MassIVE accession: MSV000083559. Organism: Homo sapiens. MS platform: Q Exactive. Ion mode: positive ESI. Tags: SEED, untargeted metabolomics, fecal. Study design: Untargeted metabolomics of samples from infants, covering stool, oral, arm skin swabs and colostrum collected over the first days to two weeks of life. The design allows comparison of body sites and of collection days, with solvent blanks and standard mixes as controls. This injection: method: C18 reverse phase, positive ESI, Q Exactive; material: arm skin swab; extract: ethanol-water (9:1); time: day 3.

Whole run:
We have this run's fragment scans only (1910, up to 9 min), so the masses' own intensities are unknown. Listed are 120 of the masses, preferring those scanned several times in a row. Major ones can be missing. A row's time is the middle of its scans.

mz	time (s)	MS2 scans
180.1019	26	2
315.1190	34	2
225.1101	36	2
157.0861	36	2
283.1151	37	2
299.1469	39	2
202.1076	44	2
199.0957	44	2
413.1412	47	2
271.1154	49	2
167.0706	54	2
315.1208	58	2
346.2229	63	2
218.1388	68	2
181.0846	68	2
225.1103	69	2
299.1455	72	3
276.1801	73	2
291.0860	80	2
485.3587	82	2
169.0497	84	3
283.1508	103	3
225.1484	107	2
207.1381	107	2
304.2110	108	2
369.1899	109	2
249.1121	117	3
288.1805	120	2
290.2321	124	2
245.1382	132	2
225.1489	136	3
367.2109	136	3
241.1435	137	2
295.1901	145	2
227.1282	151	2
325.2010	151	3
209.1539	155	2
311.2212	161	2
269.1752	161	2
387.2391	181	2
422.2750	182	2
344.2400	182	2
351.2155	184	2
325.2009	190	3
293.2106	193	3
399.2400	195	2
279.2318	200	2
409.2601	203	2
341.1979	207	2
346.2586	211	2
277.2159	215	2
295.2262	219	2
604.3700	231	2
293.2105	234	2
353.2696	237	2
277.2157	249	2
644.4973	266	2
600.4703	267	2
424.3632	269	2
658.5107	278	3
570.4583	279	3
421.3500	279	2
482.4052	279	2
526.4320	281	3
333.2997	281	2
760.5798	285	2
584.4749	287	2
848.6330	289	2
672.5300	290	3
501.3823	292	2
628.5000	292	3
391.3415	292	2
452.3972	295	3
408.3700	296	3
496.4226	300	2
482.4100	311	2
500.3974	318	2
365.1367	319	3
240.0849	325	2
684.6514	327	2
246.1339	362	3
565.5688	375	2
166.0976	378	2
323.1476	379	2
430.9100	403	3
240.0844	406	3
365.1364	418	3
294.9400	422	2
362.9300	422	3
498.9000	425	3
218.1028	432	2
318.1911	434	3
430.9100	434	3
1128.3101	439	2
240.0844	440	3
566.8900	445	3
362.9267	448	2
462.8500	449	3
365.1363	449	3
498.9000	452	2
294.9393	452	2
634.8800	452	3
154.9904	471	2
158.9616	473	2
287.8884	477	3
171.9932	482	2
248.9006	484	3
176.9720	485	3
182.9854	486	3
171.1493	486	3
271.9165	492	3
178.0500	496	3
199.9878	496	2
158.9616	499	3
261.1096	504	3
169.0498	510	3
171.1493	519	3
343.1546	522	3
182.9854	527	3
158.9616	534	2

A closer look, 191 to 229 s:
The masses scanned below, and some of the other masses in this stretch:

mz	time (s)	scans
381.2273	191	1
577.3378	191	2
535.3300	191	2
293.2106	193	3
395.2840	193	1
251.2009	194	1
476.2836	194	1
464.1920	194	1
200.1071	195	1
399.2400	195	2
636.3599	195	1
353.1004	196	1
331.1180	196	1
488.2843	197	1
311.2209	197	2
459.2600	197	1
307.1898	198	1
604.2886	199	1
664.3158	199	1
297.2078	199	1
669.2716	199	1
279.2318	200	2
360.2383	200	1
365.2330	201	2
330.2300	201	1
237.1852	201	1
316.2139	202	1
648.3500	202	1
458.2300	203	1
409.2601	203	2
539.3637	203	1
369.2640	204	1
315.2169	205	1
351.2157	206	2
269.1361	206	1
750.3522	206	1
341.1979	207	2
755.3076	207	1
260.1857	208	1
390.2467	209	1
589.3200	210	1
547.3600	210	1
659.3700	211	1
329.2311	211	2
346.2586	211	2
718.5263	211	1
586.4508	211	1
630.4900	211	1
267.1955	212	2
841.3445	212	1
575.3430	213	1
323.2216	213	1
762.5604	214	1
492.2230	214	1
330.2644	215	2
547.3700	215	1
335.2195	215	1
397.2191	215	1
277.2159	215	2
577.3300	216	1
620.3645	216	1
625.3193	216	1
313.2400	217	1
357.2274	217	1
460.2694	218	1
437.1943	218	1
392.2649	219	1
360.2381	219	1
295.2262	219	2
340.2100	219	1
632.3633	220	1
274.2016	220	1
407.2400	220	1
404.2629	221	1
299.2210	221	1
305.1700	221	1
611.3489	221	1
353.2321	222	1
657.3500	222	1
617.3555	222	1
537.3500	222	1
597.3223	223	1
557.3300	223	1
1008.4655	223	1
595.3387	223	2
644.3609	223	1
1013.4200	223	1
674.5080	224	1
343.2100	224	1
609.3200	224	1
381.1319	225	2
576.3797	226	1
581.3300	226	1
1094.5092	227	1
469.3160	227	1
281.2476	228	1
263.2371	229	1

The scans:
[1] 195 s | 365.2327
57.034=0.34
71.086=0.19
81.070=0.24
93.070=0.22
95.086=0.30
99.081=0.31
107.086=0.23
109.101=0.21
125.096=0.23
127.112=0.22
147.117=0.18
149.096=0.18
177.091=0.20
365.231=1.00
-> Best ion formula, uncertain: C21H33O5+.
Peak formulas, by exact mass:
- 365.231 = precursor
- 177.091 = C11H13O2+
- 149.096 = C10H13O+
- 147.117 = C11H15+
- 127.112 = C8H15O+
- 125.096 = C8H13O+
- 109.101 = C8H13+
- 107.086 = C8H11+
- 99.081 = C6H11O+
- 95.086 = C7H11+
- 93.070 = C7H9+
- 81.070 = C6H9+
- 71.086 = C5H11+
- 57.034 = C3H5O+

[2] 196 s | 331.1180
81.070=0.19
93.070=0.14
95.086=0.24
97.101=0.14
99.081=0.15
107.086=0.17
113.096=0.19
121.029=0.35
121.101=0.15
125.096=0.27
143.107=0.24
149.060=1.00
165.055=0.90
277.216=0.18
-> Likely formula C18H18O6 ([M+H]+, ion C18H19O6+). Class: Benzene and substituted derivatives.
Peak formulas, by exact mass:
- 165.055 = C9H9O3+
- 149.060 = C9H9O2+
- 125.096 = C8H13O+
- 121.101 = C9H13+
- 121.029 = C7H5O2+
- 113.096 = C7H13O+
- 107.086 = C8H11+
- 99.081 = C6H11O+
- 97.101 = C7H13+
- 95.086 = C7H11+
- 93.070 = C7H9+
- 81.070 = C6H9+
Ranked candidates for C18H18O6 [M+H]+:
- O=C(OCCOCCOC(=O)c1ccc(O)cc1)c1ccccc1 (in silico): 15%
- O=C(OCCOCCOC(=O)c1ccccc1O)c1ccccc1 (in silico): 3%
- not listed: 82%

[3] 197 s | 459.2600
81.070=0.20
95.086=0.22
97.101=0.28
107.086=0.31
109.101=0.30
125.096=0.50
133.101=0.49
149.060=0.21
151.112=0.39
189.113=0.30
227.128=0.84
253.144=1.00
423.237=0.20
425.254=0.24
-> Composition C23H39O9+; not identified further.
Peak formulas, by exact mass:
- 423.237 = C23H35O7+ (loss of 2 H2O)
- 253.144 = C14H21O4+
- 227.128 = C12H19O4+
- 189.113 = C9H17O4+
- 151.112 = C10H15O+
- 149.060 = C9H9O2+
- 133.101 = C10H13+
- 125.096 = C8H13O+
- 109.101 = C8H13+
- 107.086 = C8H11+
- 97.101 = C7H13+
- 95.086 = C7H11+
- 81.070 = C6H9+

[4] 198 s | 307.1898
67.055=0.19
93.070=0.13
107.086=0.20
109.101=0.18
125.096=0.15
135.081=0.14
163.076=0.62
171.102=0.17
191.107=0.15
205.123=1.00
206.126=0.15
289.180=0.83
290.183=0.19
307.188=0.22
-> Composition C18H27O4+; not identified further.
Peak formulas, by exact mass:
- 307.188 = precursor
- 289.180 = C18H25O3+ (loss of H2O)
- 205.123 = C13H17O2+
- 191.107 = C12H15O2+
- 171.102 = C9H15O3+
- 163.076 = C10H11O2+
- 135.081 = C9H11O+
- 125.096 = C8H13O+
- 109.101 = C8H13+
- 107.086 = C8H11+
- 93.070 = C7H9+
- 67.055 = C5H7+

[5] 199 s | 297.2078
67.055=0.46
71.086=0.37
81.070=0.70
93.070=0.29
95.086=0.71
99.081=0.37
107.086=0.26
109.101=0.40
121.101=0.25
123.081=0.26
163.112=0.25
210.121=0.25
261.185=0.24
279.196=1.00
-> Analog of FA 18:3;O; mass difference +1.9793, +O -CH2. 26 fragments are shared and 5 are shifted. Ion C17H29O4+, neutral C17H28O4. Treat the relationship as a lead only.
Peak formulas, by exact mass:
- 279.196 = C17H27O3+ (loss of H2O)
- 163.112 = C11H15O+
- 123.081 = C8H11O+
- 121.101 = C9H13+
- 109.101 = C8H13+
- 107.086 = C8H11+
- 99.081 = C6H11O+
- 95.086 = C7H11+
- 93.070 = C7H9+
- 81.070 = C6H9+
- 71.086 = C5H11+
- 67.055 = C5H7+

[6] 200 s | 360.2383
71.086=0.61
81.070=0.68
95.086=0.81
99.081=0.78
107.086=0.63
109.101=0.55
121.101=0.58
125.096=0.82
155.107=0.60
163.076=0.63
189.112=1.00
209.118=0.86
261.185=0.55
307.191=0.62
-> Tentatively the lipid FA 18:3;O4 (C18H30O6, [M+NH4]+).
Peak formulas, by exact mass:
- 307.191 = C18H27O4+ (loss of 2 H2O + NH3)
- 261.185 = C17H25O2+
- 189.112 = C9H17O4+
- 163.076 = C10H11O2+
- 155.107 = C9H15O2+
- 125.096 = C8H13O+
- 121.101 = C9H13+
- 109.101 = C8H13+
- 107.086 = C8H11+
- 99.081 = C6H11O+
- 95.086 = C7H11+
- 81.070 = C6H9+
- 71.086 = C5H11+

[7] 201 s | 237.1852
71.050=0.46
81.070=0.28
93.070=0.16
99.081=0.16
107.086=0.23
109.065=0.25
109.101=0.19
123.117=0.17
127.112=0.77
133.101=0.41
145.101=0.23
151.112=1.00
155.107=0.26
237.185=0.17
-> Composition C15H25O2+; not identified further.
Peak formulas, by exact mass:
- 237.185 = precursor
- 155.107 = C9H15O2+ (loss of C6H10)
- 151.112 = C10H15O+ (loss of C5H10O)
- 133.101 = C10H13+
- 127.112 = C8H15O+
- 123.117 = C9H15+
- 109.101 = C8H13+
- 109.065 = C7H9O+
- 107.086 = C8H11+
- 99.081 = C6H11O+
- 93.070 = C7H9+
- 81.070 = C6H9+
- 71.050 = C4H7O+

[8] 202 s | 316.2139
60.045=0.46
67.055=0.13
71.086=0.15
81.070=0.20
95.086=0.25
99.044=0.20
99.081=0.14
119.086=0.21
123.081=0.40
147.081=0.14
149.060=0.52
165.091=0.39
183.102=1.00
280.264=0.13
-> Composition C16H30NO5+; not identified further.
Peak formulas, by exact mass:
- 183.102 = C10H15O3+
- 165.091 = C10H13O2+
- 149.060 = C9H9O2+
- 147.081 = C10H11O+
- 123.081 = C8H11O+
- 119.086 = C9H11+
- 99.081 = C6H11O+
- 99.044 = C5H7O2+
- 95.086 = C7H11+
- 81.070 = C6H9+
- 71.086 = C5H11+
- 67.055 = C5H7+

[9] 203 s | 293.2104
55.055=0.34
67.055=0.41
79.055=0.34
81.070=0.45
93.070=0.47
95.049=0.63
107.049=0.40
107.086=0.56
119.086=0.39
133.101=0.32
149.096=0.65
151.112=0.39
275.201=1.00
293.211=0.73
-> Composition C18H29O3+; not identified further.
Peak formulas, by exact mass:
- 293.211 = precursor
- 275.201 = C18H27O2+ (loss of H2O)
- 151.112 = C10H15O+
- 149.096 = C10H13O+
- 133.101 = C10H13+
- 119.086 = C9H11+
- 107.086 = C8H11+
- 107.049 = C7H7O+
- 95.049 = C6H7O+
- 93.070 = C7H9+
- 81.070 = C6H9+
- 79.055 = C6H7+
- 67.055 = C5H7+
- 55.055 = C4H7+

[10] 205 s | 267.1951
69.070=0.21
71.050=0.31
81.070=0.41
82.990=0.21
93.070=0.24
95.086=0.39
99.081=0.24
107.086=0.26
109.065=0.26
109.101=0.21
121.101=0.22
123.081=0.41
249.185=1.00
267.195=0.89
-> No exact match. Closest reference: FA 18:3;O ([M+H]+ 295.2268), shifted by -28.0313 (-C2H4). 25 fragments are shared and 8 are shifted. So [M+H]+ of C16H26O3. The formula is firmer than the structure.
Peak formulas, by exact mass:
- 267.195 = precursor
- 249.185 = C16H25O2+ (loss of H2O)
- 123.081 = C8H11O+
- 121.101 = C9H13+
- 109.101 = C8H13+
- 109.065 = C7H9O+
- 107.086 = C8H11+
- 99.081 = C6H11O+
- 95.086 = C7H11+
- 93.070 = C7H9+
- 81.070 = C6H9+
- 71.050 = C4H7O+
- 69.070 = C5H9+

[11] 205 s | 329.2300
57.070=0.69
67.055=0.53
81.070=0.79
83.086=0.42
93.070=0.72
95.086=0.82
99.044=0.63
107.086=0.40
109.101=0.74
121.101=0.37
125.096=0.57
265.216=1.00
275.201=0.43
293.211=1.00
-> Likely formula C18H32O5 ([M+H]+, ion C18H33O5+).
Peak formulas, by exact mass:
- 293.211 = C18H29O3+ (loss of 2 H2O)
- 275.201 = C18H27O2+ (loss of 3 H2O)
- 265.216 = C17H29O2+ (loss of CH2O2 + H2O)
- 125.096 = C8H13O+
- 121.101 = C9H13+
- 109.101 = C8H13+
- 107.086 = C8H11+
- 99.044 = C5H7O2+
- 95.086 = C7H11+
- 93.070 = C7H9+
- 83.086 = C6H11+
- 81.070 = C6H9+
- 67.055 = C5H7+
- 57.070 = C4H9+

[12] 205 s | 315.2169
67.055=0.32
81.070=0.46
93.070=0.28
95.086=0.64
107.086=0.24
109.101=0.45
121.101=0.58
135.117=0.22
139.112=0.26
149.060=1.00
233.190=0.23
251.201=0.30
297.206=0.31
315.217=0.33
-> Composition C17H31O5+; not identified further.
Peak formulas, by exact mass:
- 315.217 = precursor
- 297.206 = C17H29O4+ (loss of H2O)
- 251.201 = C16H27O2+ (loss of CH2O2 + H2O)
- 233.190 = C16H25O+
- 149.060 = C9H9O2+
- 139.112 = C9H15O+
- 135.117 = C10H15+
- 121.101 = C9H13+
- 109.101 = C8H13+
- 107.086 = C8H11+
- 95.086 = C7H11+
- 93.070 = C7H9+
- 81.070 = C6H9+
- 67.055 = C5H7+

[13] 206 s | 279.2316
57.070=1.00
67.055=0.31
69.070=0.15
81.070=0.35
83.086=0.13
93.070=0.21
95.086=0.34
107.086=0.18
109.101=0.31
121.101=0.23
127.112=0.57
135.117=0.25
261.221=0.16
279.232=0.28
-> Composition C18H31O2+; not identified further.
Peak formulas, by exact mass:
- 279.232 = precursor
- 261.221 = C18H29O+ (loss of H2O)
- 135.117 = C10H15+
- 127.112 = C8H15O+
- 121.101 = C9H13+
- 109.101 = C8H13+
- 107.086 = C8H11+
- 95.086 = C7H11+
- 93.070 = C7H9+
- 83.086 = C6H11+
- 81.070 = C6H9+
- 69.070 = C5H9+
- 67.055 = C5H7+
- 57.070 = C4H9+

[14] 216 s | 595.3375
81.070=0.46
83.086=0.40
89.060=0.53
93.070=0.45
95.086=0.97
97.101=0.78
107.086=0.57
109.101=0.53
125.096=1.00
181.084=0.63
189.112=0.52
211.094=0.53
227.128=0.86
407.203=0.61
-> Small ions: 109.101 C8H13+, 107.086 C8H11+, 97.101 C7H13+, 95.086 C7H11+, 93.070 C7H9+, 89.060 C4H9O2+, 83.086 C6H11+, 81.070 C6H9+. Formula: undetermined. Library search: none.

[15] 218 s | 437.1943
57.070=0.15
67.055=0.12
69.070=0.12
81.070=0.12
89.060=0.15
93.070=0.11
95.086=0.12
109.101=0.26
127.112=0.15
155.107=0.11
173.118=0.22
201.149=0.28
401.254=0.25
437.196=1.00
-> Likely formula C21H34O7 ([M+K]+, ion C21H34KO7+). This scan alone may not settle the call.
Peak formulas, by exact mass:
- 437.196 = precursor
- 201.149 = C11H21O3+
- 173.118 = C9H17O3+
- 155.107 = C9H15O2+
- 127.112 = C8H15O+
- 109.101 = C8H13+
- 95.086 = C7H11+
- 93.070 = C7H9+
- 89.060 = C4H9O2+
- 81.070 = C6H9+
- 69.070 = C5H9+
- 67.055 = C5H7+
- 57.070 = C4H9+

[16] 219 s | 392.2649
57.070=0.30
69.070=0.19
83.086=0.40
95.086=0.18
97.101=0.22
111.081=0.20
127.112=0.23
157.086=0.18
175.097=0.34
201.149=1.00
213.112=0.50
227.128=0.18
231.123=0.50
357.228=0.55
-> Best ion formula, uncertain: C19H38NO7+.
Peak formulas, by exact mass:
- 357.228 = C19H33O6+ (loss of H2O + NH3)
- 231.123 = C11H19O5+
- 213.112 = C11H17O4+
- 201.149 = C11H21O3+
- 175.097 = C8H15O4+
- 157.086 = C8H13O3+
- 127.112 = C8H15O+
- 111.081 = C7H11O+
- 97.101 = C7H13+
- 95.086 = C7H11+
- 83.086 = C6H11+
- 69.070 = C5H9+
- 57.070 = C4H9+

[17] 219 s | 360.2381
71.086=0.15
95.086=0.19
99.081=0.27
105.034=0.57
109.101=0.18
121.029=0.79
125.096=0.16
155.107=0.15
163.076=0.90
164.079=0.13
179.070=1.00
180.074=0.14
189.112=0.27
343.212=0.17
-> Best ion formula, uncertain: C18H34NO6+.
Peak formulas, by exact mass:
- 343.212 = C18H31O6+ (loss of NH3)
- 189.112 = C9H17O4+
- 179.070 = C10H11O3+
- 163.076 = C10H11O2+
- 155.107 = C9H15O2+
- 125.096 = C8H13O+
- 121.029 = C7H5O2+
- 109.101 = C8H13+
- 105.034 = C7H5O+
- 99.081 = C6H11O+
- 95.086 = C7H11+
- 71.086 = C5H11+

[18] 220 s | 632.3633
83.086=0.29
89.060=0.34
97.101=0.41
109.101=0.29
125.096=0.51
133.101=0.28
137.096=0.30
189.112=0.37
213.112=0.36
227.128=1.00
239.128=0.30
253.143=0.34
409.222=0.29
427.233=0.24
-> Small ions: 133.101 C10H13+, 109.101 C8H13+, 97.101 C7H13+, 89.060 C4H9O2+, 83.086 C6H11+. Candidate ion formulas, none certain: C31H54NO12+, score 0.15. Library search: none.

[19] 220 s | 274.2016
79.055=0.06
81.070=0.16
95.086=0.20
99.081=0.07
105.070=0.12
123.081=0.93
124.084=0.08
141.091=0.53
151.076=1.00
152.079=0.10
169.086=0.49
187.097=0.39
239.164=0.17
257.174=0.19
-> Likely formula C14H24O4 ([M+NH4]+, ion C14H28NO4+).
Peak formulas, by exact mass:
- 257.174 = C14H25O4+ (loss of NH3)
- 239.164 = C14H23O3+ (loss of H2O + NH3)
- 187.097 = C9H15O4+ (loss of C5H13N)
- 141.091 = C8H13O2+
- 123.081 = C8H11O+
- 105.070 = C8H9+
- 99.081 = C6H11O+
- 95.086 = C7H11+
- 81.070 = C6H9+
- 79.055 = C6H7+

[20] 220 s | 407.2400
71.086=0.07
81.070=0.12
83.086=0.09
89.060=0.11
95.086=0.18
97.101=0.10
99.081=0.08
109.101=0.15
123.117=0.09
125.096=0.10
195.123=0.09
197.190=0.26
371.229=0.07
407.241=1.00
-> Best ion formula, uncertain: C21H36NaO6+.
Peak formulas, by exact mass:
- 407.241 = precursor
- 197.190 = C13H25O+
- 195.123 = C8H19O5+
- 125.096 = C8H13O+
- 123.117 = C9H15+
- 109.101 = C8H13+
- 99.081 = C6H11O+
- 97.101 = C7H13+
- 95.086 = C7H11+
- 83.086 = C6H11+
- 81.070 = C6H9+
- 71.086 = C5H11+

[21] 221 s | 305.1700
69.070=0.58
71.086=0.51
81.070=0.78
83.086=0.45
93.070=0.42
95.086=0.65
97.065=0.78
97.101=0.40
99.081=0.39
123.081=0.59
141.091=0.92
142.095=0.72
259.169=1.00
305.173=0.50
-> Small ions: 97.101 C7H13+, 95.086 C7H11+, 93.070 C7H9+, 83.086 C6H11+, 81.070 C6H9+, 71.086 C5H11+, 69.070 C5H9+. Formula: undetermined. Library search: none.

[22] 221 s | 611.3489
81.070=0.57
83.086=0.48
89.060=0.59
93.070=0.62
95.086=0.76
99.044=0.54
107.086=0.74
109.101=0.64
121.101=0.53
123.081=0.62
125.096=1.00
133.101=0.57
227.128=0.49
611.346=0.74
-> Small ions: 133.101 C10H13+, 121.101 C9H13+, 109.101 C8H13+, 107.086 C8H11+, 95.086 C7H11+, 93.070 C7H9+, 89.060 C4H9O2+, 83.086 C6H11+, 81.070 C6H9+. Formula: undetermined. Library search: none.

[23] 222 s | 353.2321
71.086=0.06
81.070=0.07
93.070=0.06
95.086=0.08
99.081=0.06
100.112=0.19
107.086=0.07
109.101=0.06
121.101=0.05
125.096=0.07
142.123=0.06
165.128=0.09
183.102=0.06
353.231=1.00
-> Best ion formula, uncertain: C20H33O5+.
Peak formulas, by exact mass:
- 353.231 = precursor
- 183.102 = C10H15O3+
- 165.128 = C11H17O+
- 125.096 = C8H13O+
- 121.101 = C9H13+
- 109.101 = C8H13+
- 107.086 = C8H11+
- 99.081 = C6H11O+
- 95.086 = C7H11+
- 93.070 = C7H9+
- 81.070 = C6H9+
- 71.086 = C5H11+

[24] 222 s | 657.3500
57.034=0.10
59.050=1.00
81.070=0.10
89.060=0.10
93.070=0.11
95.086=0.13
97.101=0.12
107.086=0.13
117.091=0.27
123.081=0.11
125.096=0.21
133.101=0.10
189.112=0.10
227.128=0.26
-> Best ion formula, uncertain: C31H54NaO13+. This ion alone may not settle the call.
Peak formulas, by exact mass:
- 227.128 = C12H19O4+
- 189.112 = C9H17O4+
- 133.101 = C10H13+
- 125.096 = C8H13O+
- 123.081 = C8H11O+
- 117.091 = C6H13O2+
- 107.086 = C8H11+
- 97.101 = C7H13+
- 95.086 = C7H11+
- 93.070 = C7H9+
- 89.060 = C4H9O2+
- 81.070 = C6H9+
- 59.050 = C3H7O+
- 57.034 = C3H5O+

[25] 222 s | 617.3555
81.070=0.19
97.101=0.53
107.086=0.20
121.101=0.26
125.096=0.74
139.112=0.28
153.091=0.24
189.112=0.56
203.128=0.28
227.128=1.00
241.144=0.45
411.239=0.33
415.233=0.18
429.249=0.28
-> Best ion formula, uncertain: C31H53O12+.
Peak formulas, by exact mass:
- 429.249 = C22H37O8+
- 415.233 = C21H35O8+
- 411.239 = C22H35O7+
- 241.144 = C13H21O4+
- 227.128 = C12H19O4+
- 203.128 = C10H19O4+
- 189.112 = C9H17O4+
- 153.091 = C9H13O2+
- 139.112 = C9H15O+
- 125.096 = C8H13O+
- 121.101 = C9H13+
- 107.086 = C8H11+
- 97.101 = C7H13+
- 81.070 = C6H9+

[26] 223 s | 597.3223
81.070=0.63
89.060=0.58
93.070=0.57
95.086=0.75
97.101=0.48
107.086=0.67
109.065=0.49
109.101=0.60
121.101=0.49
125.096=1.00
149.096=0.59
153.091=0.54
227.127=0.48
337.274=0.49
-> Best ion formula, uncertain: C29H50NaO11+. This scan alone may not settle the call.
Peak formulas, by exact mass:
- 337.274 = C21H37O3+
- 153.091 = C9H13O2+
- 149.096 = C10H13O+
- 125.096 = C8H13O+
- 121.101 = C9H13+
- 109.101 = C8H13+
- 109.065 = C7H9O+
- 107.086 = C8H11+
- 97.101 = C7H13+
- 95.086 = C7H11+
- 93.070 = C7H9+
- 89.060 = C4H9O2+
- 81.070 = C6H9+

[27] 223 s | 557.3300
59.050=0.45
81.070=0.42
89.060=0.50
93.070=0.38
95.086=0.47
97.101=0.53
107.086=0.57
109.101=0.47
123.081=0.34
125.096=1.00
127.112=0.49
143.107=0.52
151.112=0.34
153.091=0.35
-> Best ion formula, uncertain: C29H49O10+. This ion alone may not settle the call.
Peak formulas, by exact mass:
- 153.091 = C9H13O2+
- 151.112 = C10H15O+
- 143.107 = C8H15O2+
- 127.112 = C8H15O+
- 125.096 = C8H13O+
- 123.081 = C8H11O+
- 109.101 = C8H13+
- 107.086 = C8H11+
- 97.101 = C7H13+
- 95.086 = C7H11+
- 93.070 = C7H9+
- 89.060 = C4H9O2+
- 81.070 = C6H9+
- 59.050 = C3H7O+

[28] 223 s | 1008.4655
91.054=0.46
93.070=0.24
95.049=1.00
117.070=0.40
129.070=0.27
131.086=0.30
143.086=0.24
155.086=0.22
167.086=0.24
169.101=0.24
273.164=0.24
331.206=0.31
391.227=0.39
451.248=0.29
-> Small ions: 169.101 C13H13+, 155.086 C12H11+, 143.086 C11H11+, 131.086 C10H11+, 129.070 C10H9+, 117.070 C9H9+, 93.070 C7H9+, 91.054 C7H7+. Formula: undetermined. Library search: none.

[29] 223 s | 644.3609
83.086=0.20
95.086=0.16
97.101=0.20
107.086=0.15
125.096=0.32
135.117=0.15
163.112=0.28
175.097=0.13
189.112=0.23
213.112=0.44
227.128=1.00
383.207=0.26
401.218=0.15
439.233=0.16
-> Small ions: 135.117 C10H15+, 107.086 C8H11+, 97.101 C7H13+, 95.086 C7H11+, 83.086 C6H11+. Candidate ion formulas, none certain: C32H54NO12+, score 0.09. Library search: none.

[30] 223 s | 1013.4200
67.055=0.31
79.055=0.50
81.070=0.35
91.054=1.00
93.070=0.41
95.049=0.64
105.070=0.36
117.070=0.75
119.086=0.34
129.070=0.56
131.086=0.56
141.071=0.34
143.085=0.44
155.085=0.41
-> Small ions: 155.085 C12H11+, 143.085 C11H11+, 141.071 C11H9+, 131.086 C10H11+, 129.070 C10H9+, 119.086 C9H11+, 117.070 C9H9+, 105.070 C8H9+, 93.070 C7H9+, 91.054 C7H7+, 81.070 C6H9+, 79.055 C6H7+, 67.055 C5H7+. Formula: undetermined. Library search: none.

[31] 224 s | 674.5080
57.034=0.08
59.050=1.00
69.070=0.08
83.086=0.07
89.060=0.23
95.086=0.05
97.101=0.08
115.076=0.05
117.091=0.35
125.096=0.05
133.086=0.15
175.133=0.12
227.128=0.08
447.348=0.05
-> [M+NH4]+ of C33H68O12, probably PPG (11), CC(O)COC(C)COC(C)COC(C)COC(C)COC(C)COC(C)COC(C)COC(C)COC(C)COC(C)CO. Class: Organooxygen compounds.
Peak formulas, by exact mass:
- 227.128 = C12H19O4+
- 175.133 = C9H19O3+
- 133.086 = C6H13O3+
- 125.096 = C8H13O+
- 117.091 = C6H13O2+
- 115.076 = C6H11O2+
- 97.101 = C7H13+
- 95.086 = C7H11+
- 89.060 = C4H9O2+ from *COC(C)CO
- 83.086 = C6H11+
- 69.070 = C5H9+
- 59.050 = C3H7O+
- 57.034 = C3H5O+
Ranked candidates for C33H68O12 [M+NH4]+:
- PPG (11), CC(O)COC(C)COC(C)COC(C)COC(C)COC(C)COC(C)COC(C)COC(C)COC(C)COC(C)CO: 87%
- not listed: 13%

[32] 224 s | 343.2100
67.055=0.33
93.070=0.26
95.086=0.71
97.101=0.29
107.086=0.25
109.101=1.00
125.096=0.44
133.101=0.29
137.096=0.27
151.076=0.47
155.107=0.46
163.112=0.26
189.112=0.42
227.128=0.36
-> Likely formula C18H30O6 ([M+H]+, ion C18H31O6+).
Peak formulas, by exact mass:
- 227.128 = C12H19O4+
- 189.112 = C9H17O4+
- 163.112 = C11H15O+
- 155.107 = C9H15O2+
- 151.076 = C9H11O2+
- 137.096 = C9H13O+
- 133.101 = C10H13+
- 125.096 = C8H13O+
- 109.101 = C8H13+
- 107.086 = C8H11+
- 97.101 = C7H13+
- 95.086 = C7H11+
- 93.070 = C7H9+
- 67.055 = C5H7+

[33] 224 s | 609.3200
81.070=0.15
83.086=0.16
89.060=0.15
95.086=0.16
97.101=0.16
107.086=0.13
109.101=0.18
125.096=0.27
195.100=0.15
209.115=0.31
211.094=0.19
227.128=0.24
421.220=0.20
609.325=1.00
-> Best ion formula, uncertain: C30H50NaO11+.
Peak formulas, by exact mass:
- 609.325 = precursor
- 227.128 = C12H19O4+
- 211.094 = C9H16NaO4+
- 209.115 = C10H18NaO3+
- 195.100 = C9H16NaO3+
- 125.096 = C8H13O+
- 109.101 = C8H13+
- 107.086 = C8H11+
- 97.101 = C7H13+
- 95.086 = C7H11+
- 89.060 = C4H9O2+
- 83.086 = C6H11+
- 81.070 = C6H9+

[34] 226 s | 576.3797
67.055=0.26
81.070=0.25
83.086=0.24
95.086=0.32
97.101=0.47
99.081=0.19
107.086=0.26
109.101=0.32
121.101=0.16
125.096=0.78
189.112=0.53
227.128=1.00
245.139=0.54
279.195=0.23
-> Small ions: 121.101 C9H13+, 109.101 C8H13+, 107.086 C8H11+, 97.101 C7H13+, 95.086 C7H11+, 83.086 C6H11+, 81.070 C6H9+, 67.055 C5H7+. Formula: undetermined. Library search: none.

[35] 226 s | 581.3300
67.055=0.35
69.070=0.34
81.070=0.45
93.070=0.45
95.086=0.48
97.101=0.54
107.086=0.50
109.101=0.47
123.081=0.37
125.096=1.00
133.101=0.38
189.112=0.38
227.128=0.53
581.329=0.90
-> Best ion formula, uncertain: C29H50NaO10+. This ion alone may not settle the call.
Peak formulas, by exact mass:
- 581.329 = precursor
- 227.128 = C12H19O4+
- 189.112 = C9H17O4+
- 133.101 = C10H13+
- 125.096 = C8H13O+
- 123.081 = C8H11O+
- 109.101 = C8H13+
- 107.086 = C8H11+
- 97.101 = C7H13+
- 95.086 = C7H11+
- 93.070 = C7H9+
- 81.070 = C6H9+
- 69.070 = C5H9+
- 67.055 = C5H7+

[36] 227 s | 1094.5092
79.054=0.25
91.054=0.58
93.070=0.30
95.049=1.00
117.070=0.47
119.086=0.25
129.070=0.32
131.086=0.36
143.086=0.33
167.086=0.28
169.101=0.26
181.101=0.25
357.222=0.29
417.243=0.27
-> Small ions: 169.101 C13H13+, 143.086 C11H11+, 131.086 C10H11+, 129.070 C10H9+, 119.086 C9H11+, 117.070 C9H9+, 93.070 C7H9+, 91.054 C7H7+, 79.054 C6H7+. Formula: undetermined. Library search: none.

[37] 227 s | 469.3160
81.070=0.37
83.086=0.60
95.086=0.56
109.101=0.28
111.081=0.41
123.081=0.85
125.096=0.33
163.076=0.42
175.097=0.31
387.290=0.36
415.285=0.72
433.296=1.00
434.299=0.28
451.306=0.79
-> Best ion formula, uncertain: C23H49O7S+. This scan alone may not settle the call.
Peak formulas, by exact mass:
- 415.285 = C23H43O4S+ (loss of 3 H2O)
- 175.097 = C8H15O4+
- 163.076 = C10H11O2+
- 125.096 = C8H13O+
- 123.081 = C8H11O+
- 111.081 = C7H11O+
- 109.101 = C8H13+
- 95.086 = C7H11+
- 83.086 = C6H11+
- 81.070 = C6H9+

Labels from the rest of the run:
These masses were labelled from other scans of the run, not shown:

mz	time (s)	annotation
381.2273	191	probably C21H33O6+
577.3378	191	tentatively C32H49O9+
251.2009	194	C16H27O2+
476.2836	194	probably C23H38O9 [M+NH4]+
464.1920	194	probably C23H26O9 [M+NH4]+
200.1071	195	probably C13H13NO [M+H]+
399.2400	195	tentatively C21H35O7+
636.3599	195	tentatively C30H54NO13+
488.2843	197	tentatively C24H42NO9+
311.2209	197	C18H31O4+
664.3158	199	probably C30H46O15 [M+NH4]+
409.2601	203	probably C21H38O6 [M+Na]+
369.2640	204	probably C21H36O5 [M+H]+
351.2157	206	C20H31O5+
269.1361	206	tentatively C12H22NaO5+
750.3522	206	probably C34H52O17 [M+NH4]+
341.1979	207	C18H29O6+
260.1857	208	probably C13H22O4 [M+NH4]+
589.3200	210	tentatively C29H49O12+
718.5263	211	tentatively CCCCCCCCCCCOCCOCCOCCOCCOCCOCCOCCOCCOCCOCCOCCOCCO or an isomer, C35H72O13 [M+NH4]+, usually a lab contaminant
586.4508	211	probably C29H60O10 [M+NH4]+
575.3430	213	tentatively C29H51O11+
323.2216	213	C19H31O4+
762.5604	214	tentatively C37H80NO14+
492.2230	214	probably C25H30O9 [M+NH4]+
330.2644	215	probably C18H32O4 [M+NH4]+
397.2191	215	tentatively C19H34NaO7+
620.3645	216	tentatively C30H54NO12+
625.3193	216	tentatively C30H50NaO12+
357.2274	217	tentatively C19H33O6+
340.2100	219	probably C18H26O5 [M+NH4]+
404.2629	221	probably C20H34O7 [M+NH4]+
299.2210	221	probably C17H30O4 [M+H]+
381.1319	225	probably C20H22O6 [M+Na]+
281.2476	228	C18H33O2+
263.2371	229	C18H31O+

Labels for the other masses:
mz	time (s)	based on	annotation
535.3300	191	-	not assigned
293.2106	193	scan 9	C18H29O3+
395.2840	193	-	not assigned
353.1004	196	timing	probably [M+Na]+ of the molecule that gives 331.1180 (C18H18O6)
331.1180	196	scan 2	probably C18H18O6 [M+H]+
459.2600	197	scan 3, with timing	probably [M+H]+ of the molecule that gives 476.2836 (C23H38O9)
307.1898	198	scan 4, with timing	probably [M+H-2H2O]+ of the molecule that gives 360.2383 (tentatively FA 18:3;O4)
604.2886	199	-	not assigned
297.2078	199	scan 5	C17H29O4+
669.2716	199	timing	probably [M+Na]+ of the molecule that gives 664.3158 (C30H46O15)
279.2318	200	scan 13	C18H31O2+
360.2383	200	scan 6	tentatively FA 18:3;O4, C18H30O6 [M+NH4]+
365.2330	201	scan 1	tentatively C21H33O5+
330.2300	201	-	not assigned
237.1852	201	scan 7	C15H25O2+
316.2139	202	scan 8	C16H30NO5+
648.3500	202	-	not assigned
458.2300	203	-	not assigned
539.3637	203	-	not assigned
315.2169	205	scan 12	C17H31O5+
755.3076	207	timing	probably [M+Na]+ of the molecule that gives 750.3522 (C34H52O17)
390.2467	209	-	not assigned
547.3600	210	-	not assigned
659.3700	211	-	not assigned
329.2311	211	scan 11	probably C18H32O5 [M+H]+
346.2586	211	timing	probably [M+NH4]+ of the molecule that gives 329.2311 (C18H32O5)
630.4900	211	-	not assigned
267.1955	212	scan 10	probably C16H26O3 [M+H]+
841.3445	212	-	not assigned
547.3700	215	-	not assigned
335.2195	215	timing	probably [M+Na]+ of the molecule that gives 330.2644 (C18H32O4)
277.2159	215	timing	probably [M+H-2H2O]+ of the molecule that gives 330.2644 (C18H32O4)
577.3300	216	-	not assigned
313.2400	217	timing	probably [M+H]+ of the molecule that gives 330.2644 (C18H32O4)
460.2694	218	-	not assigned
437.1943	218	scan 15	probably C21H34O7 [M+K]+
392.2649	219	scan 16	tentatively C19H38NO7+
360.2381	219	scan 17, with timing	probably [M+NH4]+ of the molecule that gives 343.2100 (C18H30O6)
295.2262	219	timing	probably [M+H-H2O]+ of the molecule that gives 330.2644 (C18H32O4)
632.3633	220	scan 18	not assigned
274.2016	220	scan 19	probably C14H24O4 [M+NH4]+
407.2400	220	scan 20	tentatively C21H36NaO6+
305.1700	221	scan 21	not assigned
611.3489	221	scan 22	not assigned
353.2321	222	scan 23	tentatively C20H33O5+
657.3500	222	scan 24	tentatively C31H54NaO13+
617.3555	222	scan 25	tentatively C31H53O12+
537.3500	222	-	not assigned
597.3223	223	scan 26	tentatively C29H50NaO11+
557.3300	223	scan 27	tentatively C29H49O10+
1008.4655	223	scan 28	not assigned
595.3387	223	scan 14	not assigned
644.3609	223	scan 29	not assigned
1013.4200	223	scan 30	not assigned
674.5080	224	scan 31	likely PPG (11), C33H68O12 [M+NH4]+, usually a lab contaminant
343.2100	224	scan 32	probably C18H30O6 [M+H]+
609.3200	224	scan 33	tentatively C30H50NaO11+
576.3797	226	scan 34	not assigned
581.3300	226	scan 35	tentatively C29H50NaO10+
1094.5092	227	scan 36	not assigned
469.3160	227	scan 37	tentatively C23H49O7S+

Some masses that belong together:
- At 194 s, 2 masses probably come from one molecule, C23H38O9: 476.2836 [M+NH4]+ and 459.2600 [M+H]+.
- At 196 s, 2 masses probably come from one molecule, C18H18O6: 331.1180 [M+H]+ and 353.1004 [M+Na]+.
- At 199 s, 2 masses probably come from one molecule, C30H46O15: 664.3158 [M+NH4]+ and 669.2716 [M+Na]+.
- At 200 s, 2 masses probably come from one molecule, tentatively FA 18:3;O4 (C18H30O6): 360.2383 [M+NH4]+ and 307.1898 [M+H-2H2O]+.
- At 206 s, 2 masses probably come from one molecule, C34H52O17: 750.3522 [M+NH4]+ and 755.3076 [M+Na]+.
- At 211 s, 2 masses probably come from one molecule, C18H32O5: 329.2311 [M+H]+ and 346.2586 [M+NH4]+.
- At 215 s, 5 masses probably come from one molecule, C18H32O4: 330.2644 [M+NH4]+, 313.2400 [M+H]+, 335.2195 [M+Na]+, 295.2262 [M+H-H2O]+ and 277.2159 [M+H-2H2O]+.
- At 224 s, 2 masses probably come from one molecule, C18H30O6: 343.2100 [M+H]+ and 360.2381 [M+NH4]+.